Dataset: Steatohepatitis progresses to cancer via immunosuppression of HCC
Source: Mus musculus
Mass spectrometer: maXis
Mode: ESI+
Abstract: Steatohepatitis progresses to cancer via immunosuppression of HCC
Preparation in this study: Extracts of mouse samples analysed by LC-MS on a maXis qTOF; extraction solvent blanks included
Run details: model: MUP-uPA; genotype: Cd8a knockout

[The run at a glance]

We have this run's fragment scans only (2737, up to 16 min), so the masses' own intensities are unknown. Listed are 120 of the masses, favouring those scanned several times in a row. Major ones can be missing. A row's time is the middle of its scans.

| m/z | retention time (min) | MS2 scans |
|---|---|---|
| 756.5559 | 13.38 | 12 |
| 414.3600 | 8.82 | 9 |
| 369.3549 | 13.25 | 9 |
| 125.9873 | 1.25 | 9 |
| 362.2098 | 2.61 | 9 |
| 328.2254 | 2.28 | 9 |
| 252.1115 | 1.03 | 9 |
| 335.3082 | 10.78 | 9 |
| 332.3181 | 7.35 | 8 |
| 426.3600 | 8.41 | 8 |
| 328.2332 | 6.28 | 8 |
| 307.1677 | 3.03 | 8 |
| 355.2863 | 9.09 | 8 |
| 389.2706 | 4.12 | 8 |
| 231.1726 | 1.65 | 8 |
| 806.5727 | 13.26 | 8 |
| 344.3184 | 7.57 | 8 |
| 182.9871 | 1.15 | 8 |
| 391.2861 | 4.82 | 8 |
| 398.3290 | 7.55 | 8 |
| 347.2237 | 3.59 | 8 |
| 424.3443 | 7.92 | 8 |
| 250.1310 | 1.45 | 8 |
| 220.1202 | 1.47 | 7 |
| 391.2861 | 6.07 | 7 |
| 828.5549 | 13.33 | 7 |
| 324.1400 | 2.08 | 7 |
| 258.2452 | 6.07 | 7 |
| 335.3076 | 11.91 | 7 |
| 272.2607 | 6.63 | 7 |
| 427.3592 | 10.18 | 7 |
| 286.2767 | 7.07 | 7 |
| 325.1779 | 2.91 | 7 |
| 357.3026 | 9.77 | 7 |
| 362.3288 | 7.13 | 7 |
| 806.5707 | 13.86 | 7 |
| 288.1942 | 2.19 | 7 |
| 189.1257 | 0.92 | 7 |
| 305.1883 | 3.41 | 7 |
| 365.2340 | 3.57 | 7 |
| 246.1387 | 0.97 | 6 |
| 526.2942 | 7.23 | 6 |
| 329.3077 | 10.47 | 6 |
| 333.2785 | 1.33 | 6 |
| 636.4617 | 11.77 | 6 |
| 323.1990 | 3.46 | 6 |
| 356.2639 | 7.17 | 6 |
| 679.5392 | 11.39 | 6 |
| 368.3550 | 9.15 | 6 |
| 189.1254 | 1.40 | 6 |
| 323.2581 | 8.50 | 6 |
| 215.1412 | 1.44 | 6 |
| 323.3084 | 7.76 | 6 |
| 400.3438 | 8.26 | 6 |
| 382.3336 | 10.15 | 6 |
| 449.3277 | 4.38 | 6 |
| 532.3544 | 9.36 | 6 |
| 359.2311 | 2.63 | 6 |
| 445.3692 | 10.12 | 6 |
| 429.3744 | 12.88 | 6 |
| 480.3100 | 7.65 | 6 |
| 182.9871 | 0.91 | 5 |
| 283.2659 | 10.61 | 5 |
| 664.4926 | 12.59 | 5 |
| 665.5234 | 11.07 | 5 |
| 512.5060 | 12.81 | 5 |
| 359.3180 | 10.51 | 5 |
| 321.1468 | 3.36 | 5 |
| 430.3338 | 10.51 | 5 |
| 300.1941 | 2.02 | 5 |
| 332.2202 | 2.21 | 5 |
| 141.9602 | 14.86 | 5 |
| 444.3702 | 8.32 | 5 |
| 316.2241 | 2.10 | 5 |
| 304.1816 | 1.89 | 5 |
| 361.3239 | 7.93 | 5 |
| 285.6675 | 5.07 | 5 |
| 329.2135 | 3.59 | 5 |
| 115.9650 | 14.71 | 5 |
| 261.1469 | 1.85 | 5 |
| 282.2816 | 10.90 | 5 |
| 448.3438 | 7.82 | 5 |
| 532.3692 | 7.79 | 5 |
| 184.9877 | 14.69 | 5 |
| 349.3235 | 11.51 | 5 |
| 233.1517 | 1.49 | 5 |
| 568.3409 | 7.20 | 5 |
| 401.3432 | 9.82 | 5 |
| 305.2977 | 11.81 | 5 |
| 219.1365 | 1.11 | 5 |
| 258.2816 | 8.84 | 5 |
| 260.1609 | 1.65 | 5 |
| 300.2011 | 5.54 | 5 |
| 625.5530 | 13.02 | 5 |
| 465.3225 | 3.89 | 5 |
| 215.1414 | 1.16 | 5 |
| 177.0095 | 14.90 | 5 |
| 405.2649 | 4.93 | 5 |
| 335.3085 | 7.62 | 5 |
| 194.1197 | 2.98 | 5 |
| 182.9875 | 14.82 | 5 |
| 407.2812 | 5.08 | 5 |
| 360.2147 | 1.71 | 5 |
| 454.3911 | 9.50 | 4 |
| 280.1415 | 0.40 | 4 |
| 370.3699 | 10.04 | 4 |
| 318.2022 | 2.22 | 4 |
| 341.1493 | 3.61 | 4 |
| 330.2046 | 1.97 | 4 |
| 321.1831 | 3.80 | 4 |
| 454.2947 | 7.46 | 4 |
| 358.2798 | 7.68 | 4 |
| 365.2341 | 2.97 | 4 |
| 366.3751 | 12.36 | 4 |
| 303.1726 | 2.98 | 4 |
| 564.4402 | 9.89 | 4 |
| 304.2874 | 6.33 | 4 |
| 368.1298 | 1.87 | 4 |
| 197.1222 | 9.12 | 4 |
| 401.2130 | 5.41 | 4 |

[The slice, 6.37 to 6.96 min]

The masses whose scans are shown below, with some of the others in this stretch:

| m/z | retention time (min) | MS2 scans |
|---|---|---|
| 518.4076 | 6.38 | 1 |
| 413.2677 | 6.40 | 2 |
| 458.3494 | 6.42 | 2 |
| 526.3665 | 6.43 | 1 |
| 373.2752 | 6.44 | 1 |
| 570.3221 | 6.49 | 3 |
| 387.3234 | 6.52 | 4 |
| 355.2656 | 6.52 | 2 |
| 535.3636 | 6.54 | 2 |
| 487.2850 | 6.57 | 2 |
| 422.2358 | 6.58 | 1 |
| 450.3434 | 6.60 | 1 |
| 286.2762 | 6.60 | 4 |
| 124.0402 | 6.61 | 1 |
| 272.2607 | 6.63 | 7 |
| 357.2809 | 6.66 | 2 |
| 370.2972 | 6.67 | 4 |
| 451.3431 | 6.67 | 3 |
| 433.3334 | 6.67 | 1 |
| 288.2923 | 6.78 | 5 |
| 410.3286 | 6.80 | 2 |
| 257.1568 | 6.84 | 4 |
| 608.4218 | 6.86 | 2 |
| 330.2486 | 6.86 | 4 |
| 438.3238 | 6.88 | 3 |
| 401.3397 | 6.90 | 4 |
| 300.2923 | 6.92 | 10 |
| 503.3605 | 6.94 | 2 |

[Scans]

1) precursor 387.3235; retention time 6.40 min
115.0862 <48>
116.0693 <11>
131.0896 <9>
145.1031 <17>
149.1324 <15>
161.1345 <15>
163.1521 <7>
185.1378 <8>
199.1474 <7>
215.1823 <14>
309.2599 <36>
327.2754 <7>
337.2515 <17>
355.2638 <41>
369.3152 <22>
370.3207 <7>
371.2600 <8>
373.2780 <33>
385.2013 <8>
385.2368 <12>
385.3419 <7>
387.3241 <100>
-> Precursor loses H2O to 369.3152. Fragment formulas: 369.3152 C21H41N2O3+, 161.1345 C12H17+, 149.1324 C11H17+, 145.1031 C11H13+, 115.0862 C5H11N2O+. Tentatively 3-hydroxyhexadecanoyl ornithine, CCCCCCCCCCCCCC(O)CC(=O)NC(CCCN)C(=O)O or a related isomer (C21H42N2O4, [M+H]+).

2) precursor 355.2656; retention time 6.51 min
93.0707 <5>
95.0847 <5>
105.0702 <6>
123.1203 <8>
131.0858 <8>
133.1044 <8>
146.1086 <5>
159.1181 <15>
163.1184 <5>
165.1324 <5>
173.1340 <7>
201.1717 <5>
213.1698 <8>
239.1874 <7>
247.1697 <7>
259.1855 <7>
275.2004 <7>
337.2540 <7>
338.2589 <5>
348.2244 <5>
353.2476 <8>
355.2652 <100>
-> Precursor loses H2O to 337.2540. Assigned ions: 159.1181 C12H15+, 131.0858 C10H11+. Best ion formula, uncertain: C24H35O2+.

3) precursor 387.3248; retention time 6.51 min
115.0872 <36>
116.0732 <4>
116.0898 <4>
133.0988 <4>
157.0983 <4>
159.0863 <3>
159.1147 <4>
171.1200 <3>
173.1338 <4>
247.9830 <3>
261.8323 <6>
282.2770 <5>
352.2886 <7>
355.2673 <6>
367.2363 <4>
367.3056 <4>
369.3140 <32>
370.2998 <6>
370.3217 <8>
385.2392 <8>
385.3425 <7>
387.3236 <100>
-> Precursor loses NH3 to 370.2998, H2O to 369.3140, H2O + NH3 to 352.2886. Assigned product ions: 370.2998 C21H40NO4+, 369.3140 C21H41N2O3+, 352.2886 C21H38NO3+, 157.0983 C7H13N2O2+, 133.0988 C5H13N2O2+, 115.0872 C5H11N2O+. Best ion formula, uncertain: C21H43N2O4+.

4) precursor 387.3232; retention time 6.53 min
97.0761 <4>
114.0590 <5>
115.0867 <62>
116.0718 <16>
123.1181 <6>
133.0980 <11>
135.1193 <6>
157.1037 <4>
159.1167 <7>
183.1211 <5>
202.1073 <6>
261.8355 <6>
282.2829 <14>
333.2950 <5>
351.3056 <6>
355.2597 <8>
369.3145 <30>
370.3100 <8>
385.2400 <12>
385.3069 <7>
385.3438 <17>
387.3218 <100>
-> Precursor loses H2O to 369.3145. Peaks explained: 369.3145 C21H41N2O3+, 282.2829 C18H36NO+, 116.0718 C5H10NO2+, 115.0867 C5H11N2O+. C21H43N2O4+; most likely C21H42N2O4 as [M+H]+. No structure assigned.
Structure candidates for C21H42N2O4 [M+H]+, most likely first: CCCCCCCCCCCCCC(O)CC(=O)NCCCC(N)C(=O)O (in silico), p=0.11; 3-hydroxyhexadecanoyl ornithine, CCCCCCCCCCCCCC(O)CC(=O)NC(CCCN)C(=O)O, p=0.10; CCCCCCCCCCCCC(O)CC(=O)NCCCCC(N)C(=O)O (in silico), p=0.04; none of these, p=0.75

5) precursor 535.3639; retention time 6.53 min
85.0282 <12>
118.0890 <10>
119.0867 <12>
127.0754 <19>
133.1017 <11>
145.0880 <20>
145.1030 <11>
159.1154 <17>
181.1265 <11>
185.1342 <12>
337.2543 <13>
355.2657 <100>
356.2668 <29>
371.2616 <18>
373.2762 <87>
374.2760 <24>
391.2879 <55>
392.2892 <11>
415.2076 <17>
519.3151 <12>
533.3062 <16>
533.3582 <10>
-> Fragments: 391.2879 C24H39O4+, 373.2762 C24H37O3+, 355.2657 C24H35O2+. Best ion formula, uncertain: C31H51O7+.

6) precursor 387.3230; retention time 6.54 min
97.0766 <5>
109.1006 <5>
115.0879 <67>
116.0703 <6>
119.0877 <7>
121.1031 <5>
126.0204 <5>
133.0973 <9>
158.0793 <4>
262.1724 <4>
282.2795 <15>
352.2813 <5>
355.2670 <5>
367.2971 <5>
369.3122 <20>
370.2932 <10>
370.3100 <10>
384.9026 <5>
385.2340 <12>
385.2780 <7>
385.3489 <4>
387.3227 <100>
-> Peaks explained: 369.3122 C21H41N2O3+, 282.2795 C18H36NO+, 133.0973 C5H13N2O2+, 115.0879 C5H11N2O+. C21H43N2O4+; most likely C21H42N2O4 as [M+H]+. No structure assigned.
Structure candidates for C21H42N2O4 [M+H]+, most likely first: 3-hydroxyhexadecanoyl ornithine, CCCCCCCCCCCCCC(O)CC(=O)NC(CCCN)C(=O)O, p=0.12; CCCCCCCCCCCCCC(O)CC(=O)NCCCC(N)C(=O)O (in silico), p=0.04; none of these, p=0.84

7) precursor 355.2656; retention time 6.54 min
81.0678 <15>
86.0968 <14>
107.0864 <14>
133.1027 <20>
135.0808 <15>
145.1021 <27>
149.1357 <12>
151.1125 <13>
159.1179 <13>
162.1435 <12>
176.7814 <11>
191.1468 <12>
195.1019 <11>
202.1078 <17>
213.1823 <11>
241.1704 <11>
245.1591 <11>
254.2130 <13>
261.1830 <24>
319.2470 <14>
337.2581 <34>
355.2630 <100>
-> Precursor loses H2O to 337.2581, 2 H2O to 319.2470. Small ions: 86.0968 C5H12N+. Possible markers: 86.0968 (leucine or isoleucine immonium).

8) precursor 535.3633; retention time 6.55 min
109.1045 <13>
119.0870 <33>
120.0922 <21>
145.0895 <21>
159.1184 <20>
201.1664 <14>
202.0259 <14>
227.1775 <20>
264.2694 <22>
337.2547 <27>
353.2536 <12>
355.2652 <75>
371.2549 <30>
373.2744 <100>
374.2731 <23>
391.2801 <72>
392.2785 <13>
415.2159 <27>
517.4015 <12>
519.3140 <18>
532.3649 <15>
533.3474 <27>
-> Assigned product ions: 373.2744 C24H37O3+, 355.2652 C24H35O2+. Best ion formula, uncertain: C31H51O7+.

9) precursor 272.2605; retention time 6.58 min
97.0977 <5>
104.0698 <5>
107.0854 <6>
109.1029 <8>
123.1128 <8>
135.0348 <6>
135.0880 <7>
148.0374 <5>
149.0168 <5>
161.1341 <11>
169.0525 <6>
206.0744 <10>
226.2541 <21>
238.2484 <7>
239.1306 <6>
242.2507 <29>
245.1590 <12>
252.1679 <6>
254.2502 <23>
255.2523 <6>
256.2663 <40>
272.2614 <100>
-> Precursor loses H2O to 254.2502, CH2O to 242.2507, CH2O2 to 226.2541. Fragments: 254.2502 C16H32NO+, 242.2507 C15H32NO+, 226.2541 C15H32N+. Composition C16H34NO2+; not identified further.

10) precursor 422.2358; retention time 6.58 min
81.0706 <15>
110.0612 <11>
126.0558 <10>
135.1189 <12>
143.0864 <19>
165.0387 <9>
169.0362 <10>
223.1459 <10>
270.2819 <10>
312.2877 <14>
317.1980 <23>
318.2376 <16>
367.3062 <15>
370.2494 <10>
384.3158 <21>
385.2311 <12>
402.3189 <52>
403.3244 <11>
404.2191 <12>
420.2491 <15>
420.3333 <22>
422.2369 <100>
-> Small ions: 135.1189 C10H15+.

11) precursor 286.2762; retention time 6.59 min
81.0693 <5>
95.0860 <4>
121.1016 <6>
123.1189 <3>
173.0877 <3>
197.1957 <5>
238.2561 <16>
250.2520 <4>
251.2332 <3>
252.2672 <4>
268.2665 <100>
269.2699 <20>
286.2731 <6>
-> Precursor loses H2O to 268.2665. Assigned ions: 268.2665 C17H34NO+, 238.2561 C16H32N+, 121.1016 C9H13+, 81.0693 C6H9+. Tentatively 1-aminoheptadec-3-ene-1,2-diol, CCCCCCCCCCCCCC=CC(O)C(N)O or a related isomer (C17H35NO2, [M+H]+).

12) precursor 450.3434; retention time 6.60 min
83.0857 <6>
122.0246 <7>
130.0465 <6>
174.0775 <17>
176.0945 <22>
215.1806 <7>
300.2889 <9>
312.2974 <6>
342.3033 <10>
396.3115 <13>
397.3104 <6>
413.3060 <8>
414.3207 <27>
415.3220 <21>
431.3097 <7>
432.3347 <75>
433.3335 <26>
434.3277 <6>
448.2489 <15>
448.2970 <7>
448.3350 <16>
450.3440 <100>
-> Precursor loses H2O to 432.3347, 2 H2O to 414.3207, 3 H2O to 396.3115. Small ions: 83.0857 C6H11+.

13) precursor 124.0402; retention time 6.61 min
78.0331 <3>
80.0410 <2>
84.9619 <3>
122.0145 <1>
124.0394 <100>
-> Likely Picolinic acid, O=C(O)c1ccccn1 (C6H5NO2, [M+H]+).

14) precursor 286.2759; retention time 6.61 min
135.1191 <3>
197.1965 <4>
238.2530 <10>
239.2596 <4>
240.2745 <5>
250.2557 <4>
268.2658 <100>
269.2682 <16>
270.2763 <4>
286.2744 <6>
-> Precursor loses H2O to 268.2658. C17H36NO2+; most likely C17H35NO2 as [M+H]+. No structure assigned. A better scan would help confirm this.

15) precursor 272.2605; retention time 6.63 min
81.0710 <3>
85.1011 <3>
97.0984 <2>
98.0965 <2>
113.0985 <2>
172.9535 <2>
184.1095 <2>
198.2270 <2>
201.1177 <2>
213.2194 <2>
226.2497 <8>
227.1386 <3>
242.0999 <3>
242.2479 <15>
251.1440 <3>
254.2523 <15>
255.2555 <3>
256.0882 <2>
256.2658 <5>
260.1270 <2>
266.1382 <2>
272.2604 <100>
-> Precursor loses H2O to 254.2523. Assigned product ions: 254.2523 C16H32NO+, 242.2479 C15H32NO+, 85.1011 C6H13+, 81.0710 C6H9+. Best ion formula, uncertain: C16H34NO2+.

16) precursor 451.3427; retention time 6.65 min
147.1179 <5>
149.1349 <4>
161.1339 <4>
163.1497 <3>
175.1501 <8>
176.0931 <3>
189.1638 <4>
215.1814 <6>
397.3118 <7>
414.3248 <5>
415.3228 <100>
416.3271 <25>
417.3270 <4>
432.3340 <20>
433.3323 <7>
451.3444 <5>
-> Fragment formulas: 415.3228 C27H43O3+, 175.1501 C13H19+. C27H47O5+; most likely C27H46O5 as [M+H]+. No structure assigned.

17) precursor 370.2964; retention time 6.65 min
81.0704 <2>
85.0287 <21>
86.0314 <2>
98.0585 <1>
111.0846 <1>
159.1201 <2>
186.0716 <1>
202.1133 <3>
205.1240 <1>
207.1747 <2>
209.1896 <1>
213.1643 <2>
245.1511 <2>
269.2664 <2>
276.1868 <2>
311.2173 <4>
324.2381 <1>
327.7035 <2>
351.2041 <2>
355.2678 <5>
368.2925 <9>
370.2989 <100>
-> Fragments: 209.1896 C14H25O+, 207.1747 C14H23O+, 85.0287 C4H5O2+, 81.0704 C6H9+. Best ion formula, uncertain: C21H40NO4+.

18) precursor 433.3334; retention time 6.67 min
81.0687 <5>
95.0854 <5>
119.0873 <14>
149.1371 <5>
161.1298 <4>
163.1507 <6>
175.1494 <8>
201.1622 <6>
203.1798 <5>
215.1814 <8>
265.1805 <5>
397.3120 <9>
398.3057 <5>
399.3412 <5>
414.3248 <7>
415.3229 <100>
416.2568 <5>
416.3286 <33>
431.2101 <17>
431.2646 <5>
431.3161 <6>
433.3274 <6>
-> Elutes with scan 16, and together they fit one molecule, C27H46O5, as [M+H]+ there and [M+H-H2O]+ here. That would make the ion C27H45O4+.

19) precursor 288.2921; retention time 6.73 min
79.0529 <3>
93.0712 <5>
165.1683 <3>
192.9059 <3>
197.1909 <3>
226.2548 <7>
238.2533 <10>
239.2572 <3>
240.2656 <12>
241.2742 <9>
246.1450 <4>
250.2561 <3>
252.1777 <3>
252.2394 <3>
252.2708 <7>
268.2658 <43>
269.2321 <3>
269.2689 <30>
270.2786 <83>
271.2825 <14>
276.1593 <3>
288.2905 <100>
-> Peaks explained: 270.2786 C17H36NO+, 252.2708 C17H34N+, 238.2533 C16H32N+, 226.2548 C15H32N+, 93.0712 C7H9+. Best ion formula, uncertain: C17H38NO2+.

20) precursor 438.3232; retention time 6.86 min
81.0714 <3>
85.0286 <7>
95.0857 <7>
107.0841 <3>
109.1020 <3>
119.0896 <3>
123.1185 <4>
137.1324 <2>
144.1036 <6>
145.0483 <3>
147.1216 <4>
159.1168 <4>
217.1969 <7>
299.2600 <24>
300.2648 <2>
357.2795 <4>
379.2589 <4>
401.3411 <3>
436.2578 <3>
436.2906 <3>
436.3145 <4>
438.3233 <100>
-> Best ion formula, uncertain: C25H44NO5+.

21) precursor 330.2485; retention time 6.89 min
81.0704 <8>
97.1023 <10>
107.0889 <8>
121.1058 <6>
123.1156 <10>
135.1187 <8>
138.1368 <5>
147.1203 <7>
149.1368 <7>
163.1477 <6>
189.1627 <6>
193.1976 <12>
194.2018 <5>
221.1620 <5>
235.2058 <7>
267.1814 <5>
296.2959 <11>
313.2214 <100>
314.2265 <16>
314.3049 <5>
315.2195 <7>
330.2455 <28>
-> Precursor loses NH3 to 313.2214. Small ions: 135.1187 C10H15+, 97.1023 C7H13+. Formula candidates: C18H36NO2S+ 0.34.

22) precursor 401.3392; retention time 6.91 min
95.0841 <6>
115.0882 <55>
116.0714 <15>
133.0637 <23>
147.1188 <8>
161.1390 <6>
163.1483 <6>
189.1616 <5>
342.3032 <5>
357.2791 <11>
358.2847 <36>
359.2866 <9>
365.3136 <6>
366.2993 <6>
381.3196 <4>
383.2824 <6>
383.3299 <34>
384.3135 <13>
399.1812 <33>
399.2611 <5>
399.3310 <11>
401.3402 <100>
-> Precursor loses NH3 to 384.3135, H2O to 383.3299. Assigned product ions: 384.3135 C22H42NO4+, 383.3299 C22H43N2O3+, 357.2791 C19H37N2O4+, 147.1188 C11H15+, 116.0714 C5H10NO2+, 115.0882 C5H11N2O+. Best ion formula, uncertain: C22H45N2O4+.

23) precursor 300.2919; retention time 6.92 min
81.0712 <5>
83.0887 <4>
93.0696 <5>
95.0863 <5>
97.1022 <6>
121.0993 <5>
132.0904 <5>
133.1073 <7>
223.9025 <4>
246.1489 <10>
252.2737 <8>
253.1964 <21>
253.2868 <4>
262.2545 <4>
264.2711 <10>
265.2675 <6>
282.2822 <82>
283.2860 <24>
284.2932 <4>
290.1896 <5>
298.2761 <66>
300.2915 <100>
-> Precursor loses H2O to 282.2822, 2 H2O to 264.2711. Fragment formulas: 282.2822 C18H36NO+, 264.2711 C18H34N+. C18H38NO2+; most likely C18H37NO2 as [M+H]+. No structure assigned.

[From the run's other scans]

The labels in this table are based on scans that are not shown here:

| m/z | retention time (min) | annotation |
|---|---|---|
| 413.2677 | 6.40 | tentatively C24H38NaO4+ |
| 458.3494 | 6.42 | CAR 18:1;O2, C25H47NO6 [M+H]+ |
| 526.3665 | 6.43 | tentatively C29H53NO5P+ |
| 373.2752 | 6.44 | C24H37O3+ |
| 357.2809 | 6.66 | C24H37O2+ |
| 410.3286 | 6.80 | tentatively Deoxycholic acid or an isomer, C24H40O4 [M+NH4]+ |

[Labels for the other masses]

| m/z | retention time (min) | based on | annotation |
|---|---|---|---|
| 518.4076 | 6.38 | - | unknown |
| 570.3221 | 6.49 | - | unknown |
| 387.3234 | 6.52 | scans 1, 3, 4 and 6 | tentatively 3-hydroxyhexadecanoyl ornithine or an isomer, C21H42N2O4 [M+H]+ |
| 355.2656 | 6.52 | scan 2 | tentatively C24H35O2+ |
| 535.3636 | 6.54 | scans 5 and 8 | tentatively C31H51O7+ |
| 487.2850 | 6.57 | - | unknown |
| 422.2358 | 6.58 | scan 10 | unknown |
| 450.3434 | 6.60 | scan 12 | unknown |
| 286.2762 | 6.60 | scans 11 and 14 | tentatively 1-aminoheptadec-3-ene-1,2-diol or an isomer, C17H35NO2 [M+H]+ |
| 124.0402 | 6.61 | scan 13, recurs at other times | likely Picolinic acid, C6H5NO2 [M+H]+ (perhaps background, or a peak's tail) |
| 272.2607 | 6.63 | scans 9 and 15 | probably C16H34NO2+ |
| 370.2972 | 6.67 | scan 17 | tentatively C21H40NO4+ |
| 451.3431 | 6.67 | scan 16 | probably C27H46O5 [M+H]+ |
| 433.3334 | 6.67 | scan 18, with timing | probably [M+H-H2O]+ of the molecule that gives 451.3431 (C27H46O5) |
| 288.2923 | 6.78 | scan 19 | tentatively C17H38NO2+ |
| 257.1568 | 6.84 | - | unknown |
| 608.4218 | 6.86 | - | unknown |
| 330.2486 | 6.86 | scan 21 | unknown |
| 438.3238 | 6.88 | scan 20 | tentatively C25H44NO5+ |
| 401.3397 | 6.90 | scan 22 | tentatively C22H45N2O4+ |
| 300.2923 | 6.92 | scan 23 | probably C18H37NO2 [M+H]+ |
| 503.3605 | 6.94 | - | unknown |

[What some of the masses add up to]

- At 6.67 min, 2 masses probably come from one molecule, C27H46O5: 451.3431 [M+H]+ and 433.3334 [M+H-H2O]+.